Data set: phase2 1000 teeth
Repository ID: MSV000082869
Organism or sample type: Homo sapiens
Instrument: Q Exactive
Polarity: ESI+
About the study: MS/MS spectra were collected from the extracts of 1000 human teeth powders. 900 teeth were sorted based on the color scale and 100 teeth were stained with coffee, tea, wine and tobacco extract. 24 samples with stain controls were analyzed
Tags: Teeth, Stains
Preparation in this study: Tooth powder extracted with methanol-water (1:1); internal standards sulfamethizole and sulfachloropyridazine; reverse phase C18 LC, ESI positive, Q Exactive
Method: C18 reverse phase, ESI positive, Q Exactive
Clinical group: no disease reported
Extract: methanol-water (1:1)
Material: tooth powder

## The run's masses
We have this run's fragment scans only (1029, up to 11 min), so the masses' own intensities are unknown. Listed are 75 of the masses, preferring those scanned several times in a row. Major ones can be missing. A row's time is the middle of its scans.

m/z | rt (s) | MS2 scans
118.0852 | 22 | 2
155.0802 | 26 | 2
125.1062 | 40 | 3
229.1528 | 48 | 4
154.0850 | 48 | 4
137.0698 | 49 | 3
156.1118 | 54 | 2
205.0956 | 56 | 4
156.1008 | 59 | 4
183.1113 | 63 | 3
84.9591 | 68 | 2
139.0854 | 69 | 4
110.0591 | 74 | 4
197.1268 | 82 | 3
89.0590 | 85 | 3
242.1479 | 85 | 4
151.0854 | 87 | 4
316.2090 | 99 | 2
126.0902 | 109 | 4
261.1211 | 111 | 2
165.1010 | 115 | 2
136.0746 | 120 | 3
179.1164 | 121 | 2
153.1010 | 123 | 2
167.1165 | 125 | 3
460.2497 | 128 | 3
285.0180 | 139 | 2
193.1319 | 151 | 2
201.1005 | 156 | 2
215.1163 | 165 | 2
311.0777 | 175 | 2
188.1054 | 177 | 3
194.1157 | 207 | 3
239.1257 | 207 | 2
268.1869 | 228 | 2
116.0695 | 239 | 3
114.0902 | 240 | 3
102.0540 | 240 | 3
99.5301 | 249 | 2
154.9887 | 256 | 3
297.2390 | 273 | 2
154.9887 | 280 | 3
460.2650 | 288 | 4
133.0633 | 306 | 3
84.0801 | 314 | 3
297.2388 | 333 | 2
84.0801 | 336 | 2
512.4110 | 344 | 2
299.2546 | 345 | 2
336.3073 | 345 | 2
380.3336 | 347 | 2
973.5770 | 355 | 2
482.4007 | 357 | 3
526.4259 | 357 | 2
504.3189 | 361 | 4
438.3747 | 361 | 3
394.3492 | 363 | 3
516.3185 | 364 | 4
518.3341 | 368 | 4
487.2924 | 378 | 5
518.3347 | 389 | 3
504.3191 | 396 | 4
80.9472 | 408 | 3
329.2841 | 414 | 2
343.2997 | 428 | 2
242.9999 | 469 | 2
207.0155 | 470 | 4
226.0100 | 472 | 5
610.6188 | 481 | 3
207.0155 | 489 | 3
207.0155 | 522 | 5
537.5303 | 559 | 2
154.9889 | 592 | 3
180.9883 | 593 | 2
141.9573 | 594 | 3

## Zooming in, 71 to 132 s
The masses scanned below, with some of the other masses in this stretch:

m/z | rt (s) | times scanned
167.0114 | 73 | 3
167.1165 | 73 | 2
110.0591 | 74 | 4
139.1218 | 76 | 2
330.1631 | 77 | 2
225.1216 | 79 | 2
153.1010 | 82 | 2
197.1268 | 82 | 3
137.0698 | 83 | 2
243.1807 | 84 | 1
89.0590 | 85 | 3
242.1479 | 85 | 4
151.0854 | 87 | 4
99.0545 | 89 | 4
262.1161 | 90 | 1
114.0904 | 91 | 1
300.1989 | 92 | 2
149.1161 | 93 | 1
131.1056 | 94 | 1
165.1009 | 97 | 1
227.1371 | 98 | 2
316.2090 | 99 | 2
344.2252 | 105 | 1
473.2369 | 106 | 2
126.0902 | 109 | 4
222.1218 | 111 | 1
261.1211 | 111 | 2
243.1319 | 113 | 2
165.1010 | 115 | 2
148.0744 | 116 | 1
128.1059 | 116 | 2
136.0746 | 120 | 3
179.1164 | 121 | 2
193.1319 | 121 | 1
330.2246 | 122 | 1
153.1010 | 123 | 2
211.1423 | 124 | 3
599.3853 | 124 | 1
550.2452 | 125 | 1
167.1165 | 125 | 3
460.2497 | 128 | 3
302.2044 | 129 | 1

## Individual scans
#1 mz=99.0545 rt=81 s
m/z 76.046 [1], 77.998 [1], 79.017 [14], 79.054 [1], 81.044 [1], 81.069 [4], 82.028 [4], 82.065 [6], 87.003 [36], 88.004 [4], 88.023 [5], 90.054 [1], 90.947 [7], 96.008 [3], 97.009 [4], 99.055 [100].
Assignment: Ion formula C4H7N2O+; adduct and structure open. This scan alone may not settle the call.

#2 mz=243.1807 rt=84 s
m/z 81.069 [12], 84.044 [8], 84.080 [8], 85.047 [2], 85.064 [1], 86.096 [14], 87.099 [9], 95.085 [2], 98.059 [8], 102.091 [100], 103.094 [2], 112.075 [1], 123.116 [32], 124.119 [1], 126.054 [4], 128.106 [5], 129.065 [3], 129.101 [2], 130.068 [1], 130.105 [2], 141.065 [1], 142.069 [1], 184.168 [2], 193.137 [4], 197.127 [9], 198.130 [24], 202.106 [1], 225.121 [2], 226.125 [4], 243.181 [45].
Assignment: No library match. No formula scored well. Low-mass fragments fit 123.116 C9H15+, 102.091 C5H12NO+, 98.059 C5H8NO+, 86.096 C5H12N+, 84.080 C5H10N+, 84.044 C4H6NO+, 81.069 C6H9+.

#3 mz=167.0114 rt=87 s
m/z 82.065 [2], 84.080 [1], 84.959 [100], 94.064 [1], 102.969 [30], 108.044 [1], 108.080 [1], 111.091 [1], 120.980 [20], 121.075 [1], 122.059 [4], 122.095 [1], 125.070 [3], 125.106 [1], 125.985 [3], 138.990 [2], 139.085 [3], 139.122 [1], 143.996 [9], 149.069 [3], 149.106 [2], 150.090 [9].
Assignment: Likely inorganic or metal-containing ion.

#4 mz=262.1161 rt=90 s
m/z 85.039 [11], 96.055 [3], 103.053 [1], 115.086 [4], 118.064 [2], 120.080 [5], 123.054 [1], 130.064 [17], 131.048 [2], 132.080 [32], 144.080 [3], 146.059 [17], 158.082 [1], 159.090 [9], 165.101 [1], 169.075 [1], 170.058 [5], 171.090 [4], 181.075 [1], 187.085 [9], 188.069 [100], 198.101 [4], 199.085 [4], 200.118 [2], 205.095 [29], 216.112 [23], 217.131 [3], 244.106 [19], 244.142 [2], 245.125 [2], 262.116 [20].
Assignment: Tentatively Glycyl-tryptophan, NCC(=O)NC(Cc1c[nH]c2ccccc12)C(=O)O or a related isomer (C13H15N3O3, [M+H]+).
Peak formulas, by exact mass: 262.116 C13H16N3O3+ (precursor); 244.106 C13H14N3O2+ (H2O lost); 216.112 C12H14N3O+ (CH2O2 lost); 205.095 C11H13N2O2+ (C2H3NO lost); 198.101 C12H12N3+ (CH2O2 + H2O lost); 188.069 C11H10NO2+ (C2H6N2O lost); 187.085 C11H11N2O+ (C2H5NO2 lost); 170.058 C11H8NO+ (C2H8N2O2 lost); 159.090 C10H11N2+ (C3H5NO3 lost); 146.059 C9H8NO+ (C4H8N2O2 lost); 132.080 C9H10N+ (C4H6N2O3 lost); 130.064 C9H8N+ (C4H8N2O3 lost); 120.080 C8H10N+ (C5H6N2O3 lost); 85.039 C3H5N2O+ (C10H11NO2 lost)

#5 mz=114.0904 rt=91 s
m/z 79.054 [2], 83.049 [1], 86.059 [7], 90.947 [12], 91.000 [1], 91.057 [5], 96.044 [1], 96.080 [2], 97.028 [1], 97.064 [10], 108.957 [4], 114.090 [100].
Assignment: Ion formula C6H12NO+; adduct and structure open.
Peak formulas, by exact mass: 114.090 C6H12NO+ (precursor); 97.064 C6H9O+ (NH3 lost); 96.080 C6H10N+ (H2O lost); 86.059 C4H8NO+ (C2H4 lost); 83.049 C5H7O+ (CH5N lost); 79.054 C6H7+ (H2O + NH3 lost)

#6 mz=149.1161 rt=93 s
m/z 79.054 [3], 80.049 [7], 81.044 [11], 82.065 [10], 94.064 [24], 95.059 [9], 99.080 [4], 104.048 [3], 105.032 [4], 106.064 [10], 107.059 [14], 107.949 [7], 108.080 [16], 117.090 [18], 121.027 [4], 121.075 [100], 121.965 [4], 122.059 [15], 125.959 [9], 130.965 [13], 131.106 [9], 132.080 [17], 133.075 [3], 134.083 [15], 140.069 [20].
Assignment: Tentative composition C7H17O3+.

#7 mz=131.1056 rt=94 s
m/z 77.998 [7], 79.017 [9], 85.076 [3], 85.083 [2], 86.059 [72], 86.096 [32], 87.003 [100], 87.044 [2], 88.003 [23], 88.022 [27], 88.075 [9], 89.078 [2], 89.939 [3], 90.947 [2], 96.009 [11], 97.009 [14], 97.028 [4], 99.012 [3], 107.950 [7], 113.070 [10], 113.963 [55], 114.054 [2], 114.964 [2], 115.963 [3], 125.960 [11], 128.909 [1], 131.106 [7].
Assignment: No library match. No formula scored well. Low-mass fragments fit 88.075 C4H10NO+, 86.096 C5H12N+, 86.059 C4H8NO+. Commonly read as 86.096 (leucine or isoleucine immonium), though other structures fit.

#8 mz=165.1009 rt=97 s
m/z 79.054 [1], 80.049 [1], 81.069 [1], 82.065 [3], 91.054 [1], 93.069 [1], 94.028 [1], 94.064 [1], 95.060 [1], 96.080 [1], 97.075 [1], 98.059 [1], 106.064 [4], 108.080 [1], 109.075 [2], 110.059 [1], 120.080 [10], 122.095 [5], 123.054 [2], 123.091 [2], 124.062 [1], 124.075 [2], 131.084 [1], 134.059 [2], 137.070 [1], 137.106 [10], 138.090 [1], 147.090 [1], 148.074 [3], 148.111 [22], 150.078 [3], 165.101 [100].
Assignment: Ion formula C9H13N2O+; adduct and structure open.
Peak formulas, by exact mass: 165.101 C9H13N2O+ (precursor); 150.078 C8H10N2O+•; 148.074 C9H10NO+ (NH3 lost); 147.090 C9H11N2+ (H2O lost); 138.090 C8H12NO+ (HCN lost); 137.106 C8H13N2+ (CO lost); 137.070 C7H9N2O+ (C2H4 lost); 134.059 C8H8NO+ (CH5N lost); 124.075 C7H10NO+ (C2H3N lost); 123.091 C7H11N2+ (C2H2O lost); 123.054 C6H7N2O+ (C3H6 lost); 122.095 C8H12N+ (HNCO lost); 120.080 C8H10N+ (CH3NO lost); 109.075 C6H9N2+ (C3H4O lost); 106.064 C7H8N+ (C2H5NO lost); 96.080 C6H10N+ (C3H3NO lost); 95.060 C5H7N2+ (C4H6O lost); 94.064 C6H8N+ (C3H5NO lost); 82.065 C5H8N+ (C4H5NO lost); 80.049 C5H6N+ (C4H7NO lost)

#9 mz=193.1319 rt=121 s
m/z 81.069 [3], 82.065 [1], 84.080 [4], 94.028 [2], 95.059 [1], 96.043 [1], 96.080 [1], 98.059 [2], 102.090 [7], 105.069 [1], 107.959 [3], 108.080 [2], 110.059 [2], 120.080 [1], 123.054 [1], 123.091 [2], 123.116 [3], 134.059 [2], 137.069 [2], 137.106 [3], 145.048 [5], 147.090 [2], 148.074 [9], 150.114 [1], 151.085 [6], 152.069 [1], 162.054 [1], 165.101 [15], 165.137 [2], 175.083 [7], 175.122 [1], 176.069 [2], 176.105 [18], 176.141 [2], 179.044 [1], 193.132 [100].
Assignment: Ion formula C11H17N2O+; adduct and structure open.
Peak formulas, by exact mass: 193.132 C11H17N2O+ (precursor); 176.105 C11H14NO+ (NH3 lost); 175.122 C11H15N2+ (H2O lost); 165.137 C10H17N2+ (CO lost); 165.101 C9H13N2O+ (C2H4 lost); 151.085 C8H11N2O+ (C3H6 lost); 148.074 C9H10NO+ (C2H7N lost); 147.090 C9H11N2+ (C2H6O lost); 137.106 C8H13N2+ (C3H4O lost); 137.069 C7H9N2O+ (C4H8 lost); 134.059 C8H8NO+ (C3H9N lost); 123.116 C9H15+ (C2H2N2O lost); 123.091 C7H11N2+ (C4H6O lost); 120.080 C8H10N+ (C3H7NO lost); 110.059 C6H8NO+ (C5H9N lost); 108.080 C7H10N+ (C4H7NO lost); 102.090 C5H12NO+ (C6H5N lost); 98.059 C5H8NO+ (C6H9N lost); 96.080 C6H10N+ (C5H7NO lost); 96.043 C5H6NO+ (C6H11N lost); 95.059 C5H7N2+ (C6H10O lost); 94.028 C5H4NO+ (C6H13N lost); 84.080 C5H10N+ (C6H7NO lost); 82.065 C5H8N+ (C6H9NO lost); 81.069 C6H9+ (C5H8N2O lost)

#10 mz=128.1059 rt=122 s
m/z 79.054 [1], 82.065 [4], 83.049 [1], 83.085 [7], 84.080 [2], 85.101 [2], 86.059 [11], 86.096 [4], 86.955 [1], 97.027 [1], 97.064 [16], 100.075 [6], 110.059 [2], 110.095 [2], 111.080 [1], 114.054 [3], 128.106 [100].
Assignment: Ion formula C7H14NO+; adduct and structure open.
Peak formulas, by exact mass: 128.106 C7H14NO+ (precursor); 111.080 C7H11O+ (NH3 lost); 110.095 C7H12N+ (H2O lost); 100.075 C5H10NO+ (C2H4 lost); 97.064 C6H9O+ (CH5N lost); 86.096 C5H12N+ (C2H2O lost); 86.059 C4H8NO+ (C3H6 lost); 85.101 C6H13+ (HNCO lost); 84.080 C5H10N+ (C2H4O lost); 83.085 C6H11+ (CH3NO lost); 82.065 C5H8N+ (C2H6O lost)

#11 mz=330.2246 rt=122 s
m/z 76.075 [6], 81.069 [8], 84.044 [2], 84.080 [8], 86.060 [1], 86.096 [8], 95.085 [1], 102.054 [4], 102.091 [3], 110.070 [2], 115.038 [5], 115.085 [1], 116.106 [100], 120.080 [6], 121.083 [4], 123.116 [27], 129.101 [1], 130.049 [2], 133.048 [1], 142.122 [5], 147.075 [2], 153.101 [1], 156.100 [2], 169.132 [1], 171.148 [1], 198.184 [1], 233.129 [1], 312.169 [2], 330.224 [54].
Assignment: Ion C17H32NO5+, likely [M+H]+ of C17H31NO5; structure open.
Candidates for C17H31NO5 [M+H]+, with the chance of each: COCCN1C(C)(C)CC(OC(=O)CCCC(=O)O)CC1(C)C (in silico) 9%; COCCN1C(C)(C)CC(OC(=O)CCC(=O)OC)CC1(C)C (in silico) 6%; something else 85%
Peak formulas, by exact mass: 330.224 C17H32NO5+ (precursor); 142.122 C8H16NO+ (C9H16O4 lost); 123.116 C9H15+; 120.080 C8H10N+; 116.106 C6H14NO+; 115.038 C5H7O3+; 86.096 C5H12N+; 84.080 C5H10N+; 81.069 C6H9+; 76.075 C3H10NO+

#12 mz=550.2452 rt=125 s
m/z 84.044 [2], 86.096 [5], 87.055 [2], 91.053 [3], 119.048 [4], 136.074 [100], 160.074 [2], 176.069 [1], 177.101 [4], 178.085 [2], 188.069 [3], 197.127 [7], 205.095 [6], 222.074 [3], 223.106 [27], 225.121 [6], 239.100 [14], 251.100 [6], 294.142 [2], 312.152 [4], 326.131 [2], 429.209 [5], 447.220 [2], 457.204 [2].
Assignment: Ion C25H36N5O9+, likely [M+H]+ of C25H35N5O9; structure open. Class: Polypeptides.
Candidates for C25H35N5O9 [M+H]+, with the chance of each: CC(C)CC(NC(=O)C1CCC(=O)N1)C(=O)NC(CO)C(=O)NC(Cc1ccc(O)cc1)C(=O)NCC(=O)O (in silico) 12%; CCC(C)C(NC(=O)C1CCC(=O)N1)C(=O)NC(CO)C(=O)NC(Cc1ccc(O)cc1)C(=O)NCC(=O)O (in silico) 4%; something else 84%
Peak formulas, by exact mass: 251.100 C12H15N2O4+; 239.100 C11H15N2O4+; 225.121 C11H17N2O3+; 223.106 C11H15N2O3+; 205.095 C11H13N2O2+; 197.127 C10H17N2O2+; 136.074 C8H10NO+; 86.096 C5H12N+

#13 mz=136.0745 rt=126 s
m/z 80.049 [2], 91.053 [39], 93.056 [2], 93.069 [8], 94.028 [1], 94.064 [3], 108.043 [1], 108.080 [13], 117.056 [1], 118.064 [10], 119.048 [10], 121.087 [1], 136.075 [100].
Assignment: Ion formula C8H10NO+; adduct and structure open.
Peak formulas, by exact mass: 136.075 C8H10NO+ (precursor); 119.048 C8H7O+ (NH3 lost); 118.064 C8H8N+ (H2O lost); 108.080 C7H10N+ (CO lost); 94.064 C6H8N+ (C2H2O lost); 93.069 C7H9+ (HNCO lost); 91.053 C7H7+ (CH3NO lost); 80.049 C5H6N+ (C3H4O lost)

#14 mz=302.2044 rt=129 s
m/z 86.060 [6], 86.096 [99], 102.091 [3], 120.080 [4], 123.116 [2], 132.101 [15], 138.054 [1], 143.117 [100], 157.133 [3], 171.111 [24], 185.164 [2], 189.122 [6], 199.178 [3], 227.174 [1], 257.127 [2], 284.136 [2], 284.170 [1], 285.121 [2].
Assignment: Ion C14H28N3O4+, likely [M+H]+ of C14H27N3O4; structure open.
Candidates for C14H27N3O4 [M+H]+, with the chance of each: CC(C)CC(N)C(=O)NCC(=O)NC(CC(C)C)C(=O)O 13%; Leu-Gly-Ile, CCC(C)C(NC(=O)CNC(=O)C(N)CC(C)C)C(=O)O 8%; Ile-Gly-Leu, CCC(C)C(N)C(=O)NCC(=O)NC(CC(C)C)C(=O)O 7%; Ile-Gly-Ile, CCC(C)C(N)C(=O)NCC(=O)NC(C(=O)O)C(C)CC 5%; something else 67%
Peak formulas, by exact mass: 189.122 C8H17N2O3+ (C6H11NO lost); 171.111 C8H15N2O2+ (C6H13NO2 lost); 143.117 C7H15N2O+ (C7H13NO3 lost); 132.101 C6H14NO2+ (C8H14N2O2 lost); 120.080 C8H10N+; 86.096 C5H12N+; 86.060 C4H8NO+

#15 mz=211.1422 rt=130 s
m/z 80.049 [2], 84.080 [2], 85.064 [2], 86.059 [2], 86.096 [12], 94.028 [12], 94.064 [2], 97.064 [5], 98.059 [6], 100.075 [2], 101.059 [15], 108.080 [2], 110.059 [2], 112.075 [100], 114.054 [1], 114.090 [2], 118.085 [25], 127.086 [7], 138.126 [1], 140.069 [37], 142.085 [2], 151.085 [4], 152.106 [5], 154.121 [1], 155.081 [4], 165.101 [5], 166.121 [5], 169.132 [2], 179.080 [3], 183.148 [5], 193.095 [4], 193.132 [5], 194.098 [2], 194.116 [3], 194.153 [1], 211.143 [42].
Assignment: Ion C11H19N2O2+, likely [M+H]+ of C11H18N2O2; structure open.
Candidates for C11H18N2O2 [M+H]+, with the chance of each: Cyclo(proline-leucine), CC(C)CC1NC(=O)C2CCCN2C1=O 14%; 3-methyl-N-(2-oxoazepan-3-yl)but-2-enamide, CC(C)=CC(=O)NC1CCCCNC1=O 4%; something else 82%
Peak formulas, by exact mass: 211.143 C11H19N2O2+ (precursor); 193.132 C11H17N2O+ (H2O lost); 183.148 C10H19N2O+ (CO lost); 166.121 C10H16NO+ (CH3NO lost); 165.101 C9H13N2O+ (C2H6O lost); 152.106 C9H14NO+ (C2H5NO lost); 140.069 C7H10NO2+ (C4H9N lost); 127.086 C6H11N2O+ (C5H8O lost); 118.085 C5H12NO2+ (C6H7N lost); 112.075 C6H10NO+ (C5H9NO lost); 101.059 C5H9O2+ (C6H10N2 lost); 98.059 C5H8NO+ (C6H11NO lost); 97.064 C6H9O+ (C5H10N2O lost); 94.028 C5H4NO+ (C6H15NO lost); 86.096 C5H12N+ (C6H7NO2 lost)

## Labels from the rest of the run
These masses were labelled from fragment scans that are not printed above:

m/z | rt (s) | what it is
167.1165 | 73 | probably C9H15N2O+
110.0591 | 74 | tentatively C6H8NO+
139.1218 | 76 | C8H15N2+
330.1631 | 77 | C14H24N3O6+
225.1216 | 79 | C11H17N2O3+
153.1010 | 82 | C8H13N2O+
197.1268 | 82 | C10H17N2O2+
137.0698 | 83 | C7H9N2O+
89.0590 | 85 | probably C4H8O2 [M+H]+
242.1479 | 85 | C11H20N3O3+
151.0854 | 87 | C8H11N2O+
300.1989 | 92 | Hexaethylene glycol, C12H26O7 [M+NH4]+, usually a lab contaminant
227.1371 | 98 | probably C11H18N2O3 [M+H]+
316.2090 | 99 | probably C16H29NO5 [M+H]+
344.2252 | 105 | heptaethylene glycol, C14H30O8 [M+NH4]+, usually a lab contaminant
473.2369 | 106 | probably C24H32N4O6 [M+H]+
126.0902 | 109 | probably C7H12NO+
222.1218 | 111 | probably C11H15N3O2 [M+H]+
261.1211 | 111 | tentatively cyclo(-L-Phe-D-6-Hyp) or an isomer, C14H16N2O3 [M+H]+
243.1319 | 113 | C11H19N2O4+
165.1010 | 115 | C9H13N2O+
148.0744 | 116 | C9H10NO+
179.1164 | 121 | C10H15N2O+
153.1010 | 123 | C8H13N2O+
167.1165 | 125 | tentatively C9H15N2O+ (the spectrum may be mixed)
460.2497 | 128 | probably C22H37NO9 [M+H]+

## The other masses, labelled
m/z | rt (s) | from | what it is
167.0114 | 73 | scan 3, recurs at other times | probably an inorganic or metal-containing ion (perhaps background, or a peak's tail)
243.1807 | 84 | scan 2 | unlabelled
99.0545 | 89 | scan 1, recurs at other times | probably C4H7N2O+ (perhaps background, or a peak's tail)
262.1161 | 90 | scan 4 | tentatively Glycyl-tryptophan or an isomer, C13H15N3O3 [M+H]+
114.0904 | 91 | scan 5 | C6H12NO+
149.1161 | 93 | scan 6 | tentatively C7H17O3+
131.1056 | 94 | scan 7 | unlabelled
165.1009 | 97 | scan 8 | C9H13N2O+
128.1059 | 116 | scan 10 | C7H14NO+
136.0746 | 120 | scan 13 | C8H10NO+
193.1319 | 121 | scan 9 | C11H17N2O+
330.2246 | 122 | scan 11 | probably C17H31NO5 [M+H]+
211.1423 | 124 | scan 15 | probably C11H18N2O2 [M+H]+
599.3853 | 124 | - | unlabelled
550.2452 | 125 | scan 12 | probably C25H35N5O9 [M+H]+
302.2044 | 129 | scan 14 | probably C14H27N3O4 [M+H]+